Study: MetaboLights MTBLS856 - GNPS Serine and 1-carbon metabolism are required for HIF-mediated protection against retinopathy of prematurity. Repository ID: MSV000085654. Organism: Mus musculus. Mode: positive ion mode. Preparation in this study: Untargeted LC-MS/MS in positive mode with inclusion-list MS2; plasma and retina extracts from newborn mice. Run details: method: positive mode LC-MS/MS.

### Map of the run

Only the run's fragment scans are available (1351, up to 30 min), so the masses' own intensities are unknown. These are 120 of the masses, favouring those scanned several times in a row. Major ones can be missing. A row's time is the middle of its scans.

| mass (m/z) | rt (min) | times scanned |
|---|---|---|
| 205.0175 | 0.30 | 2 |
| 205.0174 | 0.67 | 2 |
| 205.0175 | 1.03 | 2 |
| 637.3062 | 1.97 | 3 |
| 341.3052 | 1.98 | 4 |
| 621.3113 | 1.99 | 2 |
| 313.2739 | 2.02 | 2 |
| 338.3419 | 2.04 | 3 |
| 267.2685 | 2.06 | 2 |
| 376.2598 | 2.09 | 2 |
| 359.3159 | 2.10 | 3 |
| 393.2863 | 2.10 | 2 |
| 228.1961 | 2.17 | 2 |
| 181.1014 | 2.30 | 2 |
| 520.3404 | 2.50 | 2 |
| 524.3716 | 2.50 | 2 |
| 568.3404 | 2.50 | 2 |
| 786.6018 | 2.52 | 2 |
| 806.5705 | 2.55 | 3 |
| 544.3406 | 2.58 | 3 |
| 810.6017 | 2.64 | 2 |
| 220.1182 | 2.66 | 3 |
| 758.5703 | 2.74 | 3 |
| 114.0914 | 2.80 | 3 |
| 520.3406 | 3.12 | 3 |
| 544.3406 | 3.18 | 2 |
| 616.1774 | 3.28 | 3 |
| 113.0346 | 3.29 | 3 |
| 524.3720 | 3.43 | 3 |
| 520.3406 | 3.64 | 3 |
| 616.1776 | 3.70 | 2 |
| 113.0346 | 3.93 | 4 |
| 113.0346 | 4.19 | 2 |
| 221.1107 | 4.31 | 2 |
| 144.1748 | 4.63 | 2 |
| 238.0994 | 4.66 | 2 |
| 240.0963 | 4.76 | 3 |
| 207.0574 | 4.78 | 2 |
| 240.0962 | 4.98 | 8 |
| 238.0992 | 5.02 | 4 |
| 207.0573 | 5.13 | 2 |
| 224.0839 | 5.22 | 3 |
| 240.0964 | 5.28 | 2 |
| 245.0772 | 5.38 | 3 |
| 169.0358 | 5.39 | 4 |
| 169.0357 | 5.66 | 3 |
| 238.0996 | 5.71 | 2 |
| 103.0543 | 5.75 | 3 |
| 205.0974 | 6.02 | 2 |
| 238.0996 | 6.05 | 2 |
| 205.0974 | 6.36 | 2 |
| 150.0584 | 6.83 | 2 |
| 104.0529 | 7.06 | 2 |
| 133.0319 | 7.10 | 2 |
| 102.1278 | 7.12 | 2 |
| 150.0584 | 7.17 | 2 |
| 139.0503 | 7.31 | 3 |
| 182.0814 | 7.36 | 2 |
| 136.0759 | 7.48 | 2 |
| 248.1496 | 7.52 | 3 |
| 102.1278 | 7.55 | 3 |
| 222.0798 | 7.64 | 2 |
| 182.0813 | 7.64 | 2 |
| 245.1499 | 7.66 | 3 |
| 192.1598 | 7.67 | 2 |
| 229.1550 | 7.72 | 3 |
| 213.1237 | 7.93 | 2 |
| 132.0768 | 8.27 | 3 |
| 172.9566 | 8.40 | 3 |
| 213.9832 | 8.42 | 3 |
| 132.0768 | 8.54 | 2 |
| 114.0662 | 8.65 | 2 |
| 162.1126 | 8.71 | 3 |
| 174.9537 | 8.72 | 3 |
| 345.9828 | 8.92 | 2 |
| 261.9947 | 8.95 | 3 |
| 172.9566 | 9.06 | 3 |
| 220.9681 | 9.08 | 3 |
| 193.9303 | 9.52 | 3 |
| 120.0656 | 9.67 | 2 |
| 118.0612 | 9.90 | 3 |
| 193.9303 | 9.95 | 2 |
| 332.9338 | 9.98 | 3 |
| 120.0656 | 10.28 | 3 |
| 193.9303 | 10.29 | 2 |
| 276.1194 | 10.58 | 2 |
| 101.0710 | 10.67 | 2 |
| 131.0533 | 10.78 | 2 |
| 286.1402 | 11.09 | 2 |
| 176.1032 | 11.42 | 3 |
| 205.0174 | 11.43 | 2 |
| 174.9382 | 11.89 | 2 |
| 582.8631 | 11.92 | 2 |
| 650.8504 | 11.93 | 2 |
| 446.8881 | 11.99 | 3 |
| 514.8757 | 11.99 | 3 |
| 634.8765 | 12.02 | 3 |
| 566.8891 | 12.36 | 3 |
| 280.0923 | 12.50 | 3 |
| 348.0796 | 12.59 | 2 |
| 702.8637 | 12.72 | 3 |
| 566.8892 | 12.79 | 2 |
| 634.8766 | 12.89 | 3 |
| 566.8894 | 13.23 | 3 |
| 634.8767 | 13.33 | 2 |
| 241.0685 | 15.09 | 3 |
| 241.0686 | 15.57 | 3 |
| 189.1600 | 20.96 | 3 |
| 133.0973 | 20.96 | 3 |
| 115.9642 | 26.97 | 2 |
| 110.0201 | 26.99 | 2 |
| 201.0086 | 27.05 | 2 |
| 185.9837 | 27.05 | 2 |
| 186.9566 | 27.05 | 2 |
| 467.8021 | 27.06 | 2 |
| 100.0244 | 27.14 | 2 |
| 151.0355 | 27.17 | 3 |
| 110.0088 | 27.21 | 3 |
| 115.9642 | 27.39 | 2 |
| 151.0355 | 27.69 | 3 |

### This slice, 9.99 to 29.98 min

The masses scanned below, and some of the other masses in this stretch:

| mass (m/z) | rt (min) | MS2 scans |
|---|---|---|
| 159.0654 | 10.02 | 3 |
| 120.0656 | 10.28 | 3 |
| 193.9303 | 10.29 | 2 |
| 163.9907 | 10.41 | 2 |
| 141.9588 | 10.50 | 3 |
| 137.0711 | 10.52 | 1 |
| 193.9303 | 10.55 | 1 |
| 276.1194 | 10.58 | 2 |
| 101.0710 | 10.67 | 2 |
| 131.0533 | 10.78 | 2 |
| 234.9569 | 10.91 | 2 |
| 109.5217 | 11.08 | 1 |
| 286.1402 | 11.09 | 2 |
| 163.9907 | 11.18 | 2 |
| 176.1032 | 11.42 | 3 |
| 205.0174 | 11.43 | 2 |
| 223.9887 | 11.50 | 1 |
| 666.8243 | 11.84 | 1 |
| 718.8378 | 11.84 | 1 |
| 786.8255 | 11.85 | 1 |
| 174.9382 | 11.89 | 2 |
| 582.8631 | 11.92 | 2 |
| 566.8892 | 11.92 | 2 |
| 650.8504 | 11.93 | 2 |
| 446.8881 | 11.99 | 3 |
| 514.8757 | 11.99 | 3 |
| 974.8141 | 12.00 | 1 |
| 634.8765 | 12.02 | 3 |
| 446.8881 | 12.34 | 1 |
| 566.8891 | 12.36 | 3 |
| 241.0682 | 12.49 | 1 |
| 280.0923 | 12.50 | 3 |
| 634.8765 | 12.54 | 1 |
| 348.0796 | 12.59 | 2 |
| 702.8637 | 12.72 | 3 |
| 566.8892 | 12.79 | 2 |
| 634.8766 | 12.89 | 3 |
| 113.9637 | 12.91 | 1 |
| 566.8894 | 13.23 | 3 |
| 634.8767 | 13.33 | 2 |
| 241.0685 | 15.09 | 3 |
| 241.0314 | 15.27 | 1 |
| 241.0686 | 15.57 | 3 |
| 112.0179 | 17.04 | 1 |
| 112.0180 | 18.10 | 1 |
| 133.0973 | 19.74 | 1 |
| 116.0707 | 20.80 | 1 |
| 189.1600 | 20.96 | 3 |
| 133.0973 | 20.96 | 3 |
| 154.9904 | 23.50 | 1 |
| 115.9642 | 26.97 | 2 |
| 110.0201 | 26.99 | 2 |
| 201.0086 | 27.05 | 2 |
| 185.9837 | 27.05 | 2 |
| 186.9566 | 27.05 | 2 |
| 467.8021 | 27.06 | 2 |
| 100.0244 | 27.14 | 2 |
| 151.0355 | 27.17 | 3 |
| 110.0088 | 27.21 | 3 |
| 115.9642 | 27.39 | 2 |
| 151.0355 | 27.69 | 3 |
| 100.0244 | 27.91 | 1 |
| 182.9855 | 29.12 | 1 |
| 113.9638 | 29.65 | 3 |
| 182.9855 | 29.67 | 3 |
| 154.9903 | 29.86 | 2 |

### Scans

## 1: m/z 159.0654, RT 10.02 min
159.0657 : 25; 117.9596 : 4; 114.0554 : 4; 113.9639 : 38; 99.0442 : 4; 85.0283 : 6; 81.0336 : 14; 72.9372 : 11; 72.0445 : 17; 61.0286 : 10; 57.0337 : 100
Ion C7H11O4+, likely [M+H]+ of C7H10O4; structure open. A better scan would help confirm this. (p = 0.76).
Possible structures for C7H10O4 [M+H]+ (probability):
- 2-acetyloxyprop-1-enyl acetate, CC(=O)OC=C(C)OC(C)=O (0.10)
- [(E)-3-acetyloxyprop-2-enyl] acetate, CC(=O)OC=CCOC(C)=O (0.04)
- something else (0.86)
Peaks:
- 57.0337 C3H5O+
- 61.0286 C2H5O2+ (C5H6O2 lost)
- 81.0336 C5H5O+ (C2H6O3 lost)
- 85.0283 C4H5O2+ (C3H6O2 lost)
- 99.0442 C5H7O2+ (C2H4O2 lost)
- 159.0657 precursor

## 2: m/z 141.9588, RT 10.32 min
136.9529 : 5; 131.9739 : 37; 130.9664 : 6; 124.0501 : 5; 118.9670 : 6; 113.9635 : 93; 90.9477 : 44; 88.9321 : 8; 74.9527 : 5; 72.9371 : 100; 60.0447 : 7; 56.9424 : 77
Reads as inorganic or metal-containing ion. (p = 0.80)

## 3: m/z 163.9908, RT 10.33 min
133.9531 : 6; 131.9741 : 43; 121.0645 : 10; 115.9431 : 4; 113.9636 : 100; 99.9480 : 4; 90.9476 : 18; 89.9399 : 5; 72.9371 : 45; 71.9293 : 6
Reads as inorganic or metal-containing ion. (p = 0.80)

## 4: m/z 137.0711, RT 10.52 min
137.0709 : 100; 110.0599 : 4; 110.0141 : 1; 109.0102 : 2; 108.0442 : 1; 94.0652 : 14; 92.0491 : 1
[M]+ of 1-Methylnicotinamide (C7H9N2O); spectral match. C[n+]1cccc(C(=N)O)c1 A positional isomer or stereoisomer could give the same spectrum.
Peaks:
- 92.0491 C6H6N+ (CH3NO lost)
- 94.0652 C6H8N+ (HNCO lost)
- 108.0442 C6H6NO+ (CH3N lost)
- 110.0599 C6H8NO+ (HCN lost)
- 137.0709 precursor

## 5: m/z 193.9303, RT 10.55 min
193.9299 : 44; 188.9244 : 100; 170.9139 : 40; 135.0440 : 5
Reads as inorganic or metal-containing ion. (p = 0.80)

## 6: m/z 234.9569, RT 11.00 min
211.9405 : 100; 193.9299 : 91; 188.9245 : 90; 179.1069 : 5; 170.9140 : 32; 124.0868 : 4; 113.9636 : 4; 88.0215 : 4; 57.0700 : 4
Reads as inorganic or metal-containing ion. (p = 0.80)

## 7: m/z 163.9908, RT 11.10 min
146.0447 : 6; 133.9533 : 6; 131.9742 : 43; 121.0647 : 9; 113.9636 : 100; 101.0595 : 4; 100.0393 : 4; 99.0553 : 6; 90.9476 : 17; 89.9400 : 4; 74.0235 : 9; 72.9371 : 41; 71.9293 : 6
Reads as inorganic or metal-containing ion. (p = 0.80)

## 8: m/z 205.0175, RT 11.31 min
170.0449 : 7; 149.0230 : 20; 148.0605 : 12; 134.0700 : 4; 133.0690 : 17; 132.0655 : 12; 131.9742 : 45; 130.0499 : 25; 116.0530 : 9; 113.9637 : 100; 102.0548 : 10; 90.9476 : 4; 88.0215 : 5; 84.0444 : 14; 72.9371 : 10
Reads as iron adduct ion (FeC7H9N4+). (p = 0.56)

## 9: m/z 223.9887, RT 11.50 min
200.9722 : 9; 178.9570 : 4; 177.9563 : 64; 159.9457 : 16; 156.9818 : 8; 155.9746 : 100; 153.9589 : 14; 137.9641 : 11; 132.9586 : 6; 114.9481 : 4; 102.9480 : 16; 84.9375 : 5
Reads as inorganic or metal-containing ion. (p = 0.80)

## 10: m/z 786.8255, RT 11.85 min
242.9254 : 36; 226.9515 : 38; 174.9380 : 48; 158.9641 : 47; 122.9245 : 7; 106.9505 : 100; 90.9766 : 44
Reads as salt cluster ion (C11H7O18F6Na9K+). (p = 0.91)

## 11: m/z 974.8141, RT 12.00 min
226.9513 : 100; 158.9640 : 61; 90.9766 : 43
Reads as salt cluster ion. (p = 0.88)

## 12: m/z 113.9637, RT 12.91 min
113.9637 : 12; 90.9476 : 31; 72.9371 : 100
Reads as iron adduct ion (FeC2H4NO+). A better scan would help confirm this. (p = 0.95)

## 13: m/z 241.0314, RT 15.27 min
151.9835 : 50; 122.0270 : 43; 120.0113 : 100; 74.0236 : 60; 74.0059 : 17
Putatively Cystine (C6H12N2O4S2, [M+H]+): NC(CSSCC(N)C(=O)O)C(=O)O No standard was run, so an isomer is possible.
Peaks:
- 74.0059 C2H4NS+
- 74.0236 C2H4NO2+
- 120.0113 C3H6NO2S+
- 122.0270 C3H8NO2S+
- 151.9835 C3H6NO2S2+ (C3H7NO2 lost)

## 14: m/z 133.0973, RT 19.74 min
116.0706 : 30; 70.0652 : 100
Tentatively Ornithine, NCCCC(N)C(=O)O (C5H12N2O2, [M+H]+). (p = 0.67).
Possible structures for C5H12N2O2 [M+H]+ (probability):
- Ornithine, NCCCC(N)C(=O)O (0.67)
- something else (0.33)
Peaks:
- 70.0652 C4H8N+ (CH5NO2 lost)
- 116.0706 C5H10NO2+ (NH3 lost)

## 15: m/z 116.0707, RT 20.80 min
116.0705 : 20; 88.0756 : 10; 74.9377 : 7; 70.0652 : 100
The ion is C5H10NO2+. Possibly formed in the source. (p = 1.00).
Peaks:
- 70.0652 C4H8N+ (CH2O2 lost)
- 88.0756 C4H10NO+ (CO lost)
- 116.0705 precursor

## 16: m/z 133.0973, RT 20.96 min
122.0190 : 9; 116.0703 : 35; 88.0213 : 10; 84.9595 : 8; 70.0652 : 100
Ion C5H13N2O2+, likely [M+H]+ of C5H12N2O2; structure open. (p = 0.98).
Possible structures for C5H12N2O2 [M+H]+ (probability):
- Ornithine, NCCCC(N)C(=O)O (0.49)
- something else (0.51)
Peaks:
- 70.0652 C4H8N+ (CH5NO2 lost)
- 116.0703 C5H10NO2+ (NH3 lost)

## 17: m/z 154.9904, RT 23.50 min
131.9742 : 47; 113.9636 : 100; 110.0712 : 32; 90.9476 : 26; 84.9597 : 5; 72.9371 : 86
Reads as inorganic or metal-containing ion. (p = 0.80)

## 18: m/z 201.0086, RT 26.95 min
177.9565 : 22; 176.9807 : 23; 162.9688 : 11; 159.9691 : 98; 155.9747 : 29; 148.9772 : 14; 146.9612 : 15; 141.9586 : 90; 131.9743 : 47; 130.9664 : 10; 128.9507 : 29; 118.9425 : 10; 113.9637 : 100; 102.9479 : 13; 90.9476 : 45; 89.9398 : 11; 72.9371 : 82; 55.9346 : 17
Reads as inorganic or metal-containing ion. (p = 0.80)

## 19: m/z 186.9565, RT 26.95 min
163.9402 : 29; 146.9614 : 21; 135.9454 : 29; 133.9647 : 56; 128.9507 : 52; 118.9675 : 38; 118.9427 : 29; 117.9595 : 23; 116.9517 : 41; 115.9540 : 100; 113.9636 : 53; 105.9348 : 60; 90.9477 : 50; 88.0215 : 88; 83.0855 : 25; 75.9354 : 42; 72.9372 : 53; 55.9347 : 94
Reads as inorganic or metal-containing ion. (p = 0.65)

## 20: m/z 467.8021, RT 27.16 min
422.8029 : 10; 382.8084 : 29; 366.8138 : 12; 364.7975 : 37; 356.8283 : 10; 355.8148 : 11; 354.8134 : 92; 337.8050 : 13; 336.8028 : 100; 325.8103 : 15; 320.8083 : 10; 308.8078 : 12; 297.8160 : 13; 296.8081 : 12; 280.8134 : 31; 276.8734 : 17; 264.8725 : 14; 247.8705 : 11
Reads as inorganic or metal-containing ion. (p = 0.80)

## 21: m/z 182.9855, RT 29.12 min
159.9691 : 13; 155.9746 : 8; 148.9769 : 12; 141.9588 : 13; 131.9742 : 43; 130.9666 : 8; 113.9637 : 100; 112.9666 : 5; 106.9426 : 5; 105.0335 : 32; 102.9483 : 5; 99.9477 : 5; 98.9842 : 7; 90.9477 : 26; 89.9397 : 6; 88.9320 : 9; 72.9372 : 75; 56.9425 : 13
Reads as inorganic or metal-containing ion. (p = 0.80)

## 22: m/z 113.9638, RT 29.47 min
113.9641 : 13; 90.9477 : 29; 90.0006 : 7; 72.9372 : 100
Reads as iron adduct ion (FeC2H4NO+). (p = 0.97)

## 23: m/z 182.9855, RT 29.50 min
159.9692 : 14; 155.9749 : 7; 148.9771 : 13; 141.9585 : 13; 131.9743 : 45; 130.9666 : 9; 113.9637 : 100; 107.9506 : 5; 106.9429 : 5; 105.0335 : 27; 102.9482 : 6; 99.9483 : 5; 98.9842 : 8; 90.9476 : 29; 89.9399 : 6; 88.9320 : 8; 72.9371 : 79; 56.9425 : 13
Reads as inorganic or metal-containing ion. (p = 0.80)

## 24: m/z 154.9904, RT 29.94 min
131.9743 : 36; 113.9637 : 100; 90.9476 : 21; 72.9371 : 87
Reads as inorganic or metal-containing ion. (p = 0.80)

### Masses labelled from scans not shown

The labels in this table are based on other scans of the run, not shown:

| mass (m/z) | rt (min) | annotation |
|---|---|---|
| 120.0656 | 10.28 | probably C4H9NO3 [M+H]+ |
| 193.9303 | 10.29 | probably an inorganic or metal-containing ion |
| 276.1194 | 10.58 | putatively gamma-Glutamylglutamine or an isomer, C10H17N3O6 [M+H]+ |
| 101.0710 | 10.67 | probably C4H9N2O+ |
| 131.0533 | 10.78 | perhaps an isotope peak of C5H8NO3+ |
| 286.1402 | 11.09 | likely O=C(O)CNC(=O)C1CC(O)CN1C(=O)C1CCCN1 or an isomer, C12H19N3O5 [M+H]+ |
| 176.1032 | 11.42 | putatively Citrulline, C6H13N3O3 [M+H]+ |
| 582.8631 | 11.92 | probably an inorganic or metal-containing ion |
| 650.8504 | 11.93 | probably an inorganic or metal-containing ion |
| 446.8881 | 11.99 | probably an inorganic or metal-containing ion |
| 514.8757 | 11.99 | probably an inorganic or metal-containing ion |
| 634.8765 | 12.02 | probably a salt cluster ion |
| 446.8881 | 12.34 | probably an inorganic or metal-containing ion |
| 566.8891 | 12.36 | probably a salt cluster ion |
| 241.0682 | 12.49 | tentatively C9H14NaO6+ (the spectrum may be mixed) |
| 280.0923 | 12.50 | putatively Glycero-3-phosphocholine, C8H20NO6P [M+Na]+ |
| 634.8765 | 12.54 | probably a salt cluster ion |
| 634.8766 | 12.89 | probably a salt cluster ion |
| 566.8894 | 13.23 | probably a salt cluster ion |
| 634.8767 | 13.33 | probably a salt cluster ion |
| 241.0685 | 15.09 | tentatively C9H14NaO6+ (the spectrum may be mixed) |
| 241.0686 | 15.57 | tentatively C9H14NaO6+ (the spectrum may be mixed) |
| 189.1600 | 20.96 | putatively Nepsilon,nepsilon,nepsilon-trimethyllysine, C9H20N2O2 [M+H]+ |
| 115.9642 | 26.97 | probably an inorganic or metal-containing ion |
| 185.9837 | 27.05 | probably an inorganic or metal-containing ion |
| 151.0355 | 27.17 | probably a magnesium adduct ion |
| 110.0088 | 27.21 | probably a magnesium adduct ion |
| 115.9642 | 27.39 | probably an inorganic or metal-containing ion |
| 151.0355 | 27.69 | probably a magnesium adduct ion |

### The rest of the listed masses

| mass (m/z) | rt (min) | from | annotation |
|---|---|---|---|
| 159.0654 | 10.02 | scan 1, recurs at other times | probably C7H10O4 [M+H]+ (perhaps background, or a peak's tail) |
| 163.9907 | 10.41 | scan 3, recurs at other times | probably an inorganic or metal-containing ion (perhaps background, or a peak's tail) |
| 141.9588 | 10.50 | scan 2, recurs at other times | probably an inorganic or metal-containing ion (perhaps background, or a peak's tail) |
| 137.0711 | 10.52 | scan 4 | putatively 1-Methylnicotinamide, C7H9N2O [M]+ |
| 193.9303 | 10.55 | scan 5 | probably an inorganic or metal-containing ion |
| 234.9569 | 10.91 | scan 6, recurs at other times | probably an inorganic or metal-containing ion (perhaps background, or a peak's tail) |
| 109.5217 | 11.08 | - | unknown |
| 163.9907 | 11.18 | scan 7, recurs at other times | probably an inorganic or metal-containing ion (perhaps background, or a peak's tail) |
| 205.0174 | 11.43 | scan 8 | probably an iron adduct ion |
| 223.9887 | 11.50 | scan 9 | probably an inorganic or metal-containing ion |
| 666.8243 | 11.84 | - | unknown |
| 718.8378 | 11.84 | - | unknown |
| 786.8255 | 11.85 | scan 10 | probably a salt cluster ion |
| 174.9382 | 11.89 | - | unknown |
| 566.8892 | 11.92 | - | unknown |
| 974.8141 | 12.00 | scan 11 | probably a salt cluster ion |
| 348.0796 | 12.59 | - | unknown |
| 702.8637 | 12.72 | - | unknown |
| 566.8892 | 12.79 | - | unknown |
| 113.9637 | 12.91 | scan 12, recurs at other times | probably an iron adduct ion (perhaps background, or a peak's tail) |
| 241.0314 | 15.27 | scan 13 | putatively Cystine, C6H12N2O4S2 [M+H]+ |
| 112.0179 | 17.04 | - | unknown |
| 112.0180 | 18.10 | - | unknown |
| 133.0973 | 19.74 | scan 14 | tentatively Ornithine, C5H12N2O2 [M+H]+ |
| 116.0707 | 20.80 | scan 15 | C5H10NO2+ |
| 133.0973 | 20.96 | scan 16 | probably C5H12N2O2 [M+H]+ |
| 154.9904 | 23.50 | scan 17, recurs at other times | probably an inorganic or metal-containing ion (perhaps background, or a peak's tail) |
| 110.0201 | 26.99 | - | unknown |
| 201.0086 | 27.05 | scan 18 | probably an inorganic or metal-containing ion |
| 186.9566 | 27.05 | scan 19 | probably an inorganic or metal-containing ion |
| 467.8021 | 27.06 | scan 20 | probably an inorganic or metal-containing ion |
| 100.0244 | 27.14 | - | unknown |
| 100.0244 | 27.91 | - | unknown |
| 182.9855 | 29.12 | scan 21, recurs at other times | probably an inorganic or metal-containing ion (perhaps background, or a peak's tail) |
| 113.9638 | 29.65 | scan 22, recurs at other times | probably an iron adduct ion (perhaps background, or a peak's tail) |
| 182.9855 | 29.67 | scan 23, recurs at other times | probably an inorganic or metal-containing ion (perhaps background, or a peak's tail) |
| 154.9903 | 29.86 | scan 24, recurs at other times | probably an inorganic or metal-containing ion (perhaps background, or a peak's tail) |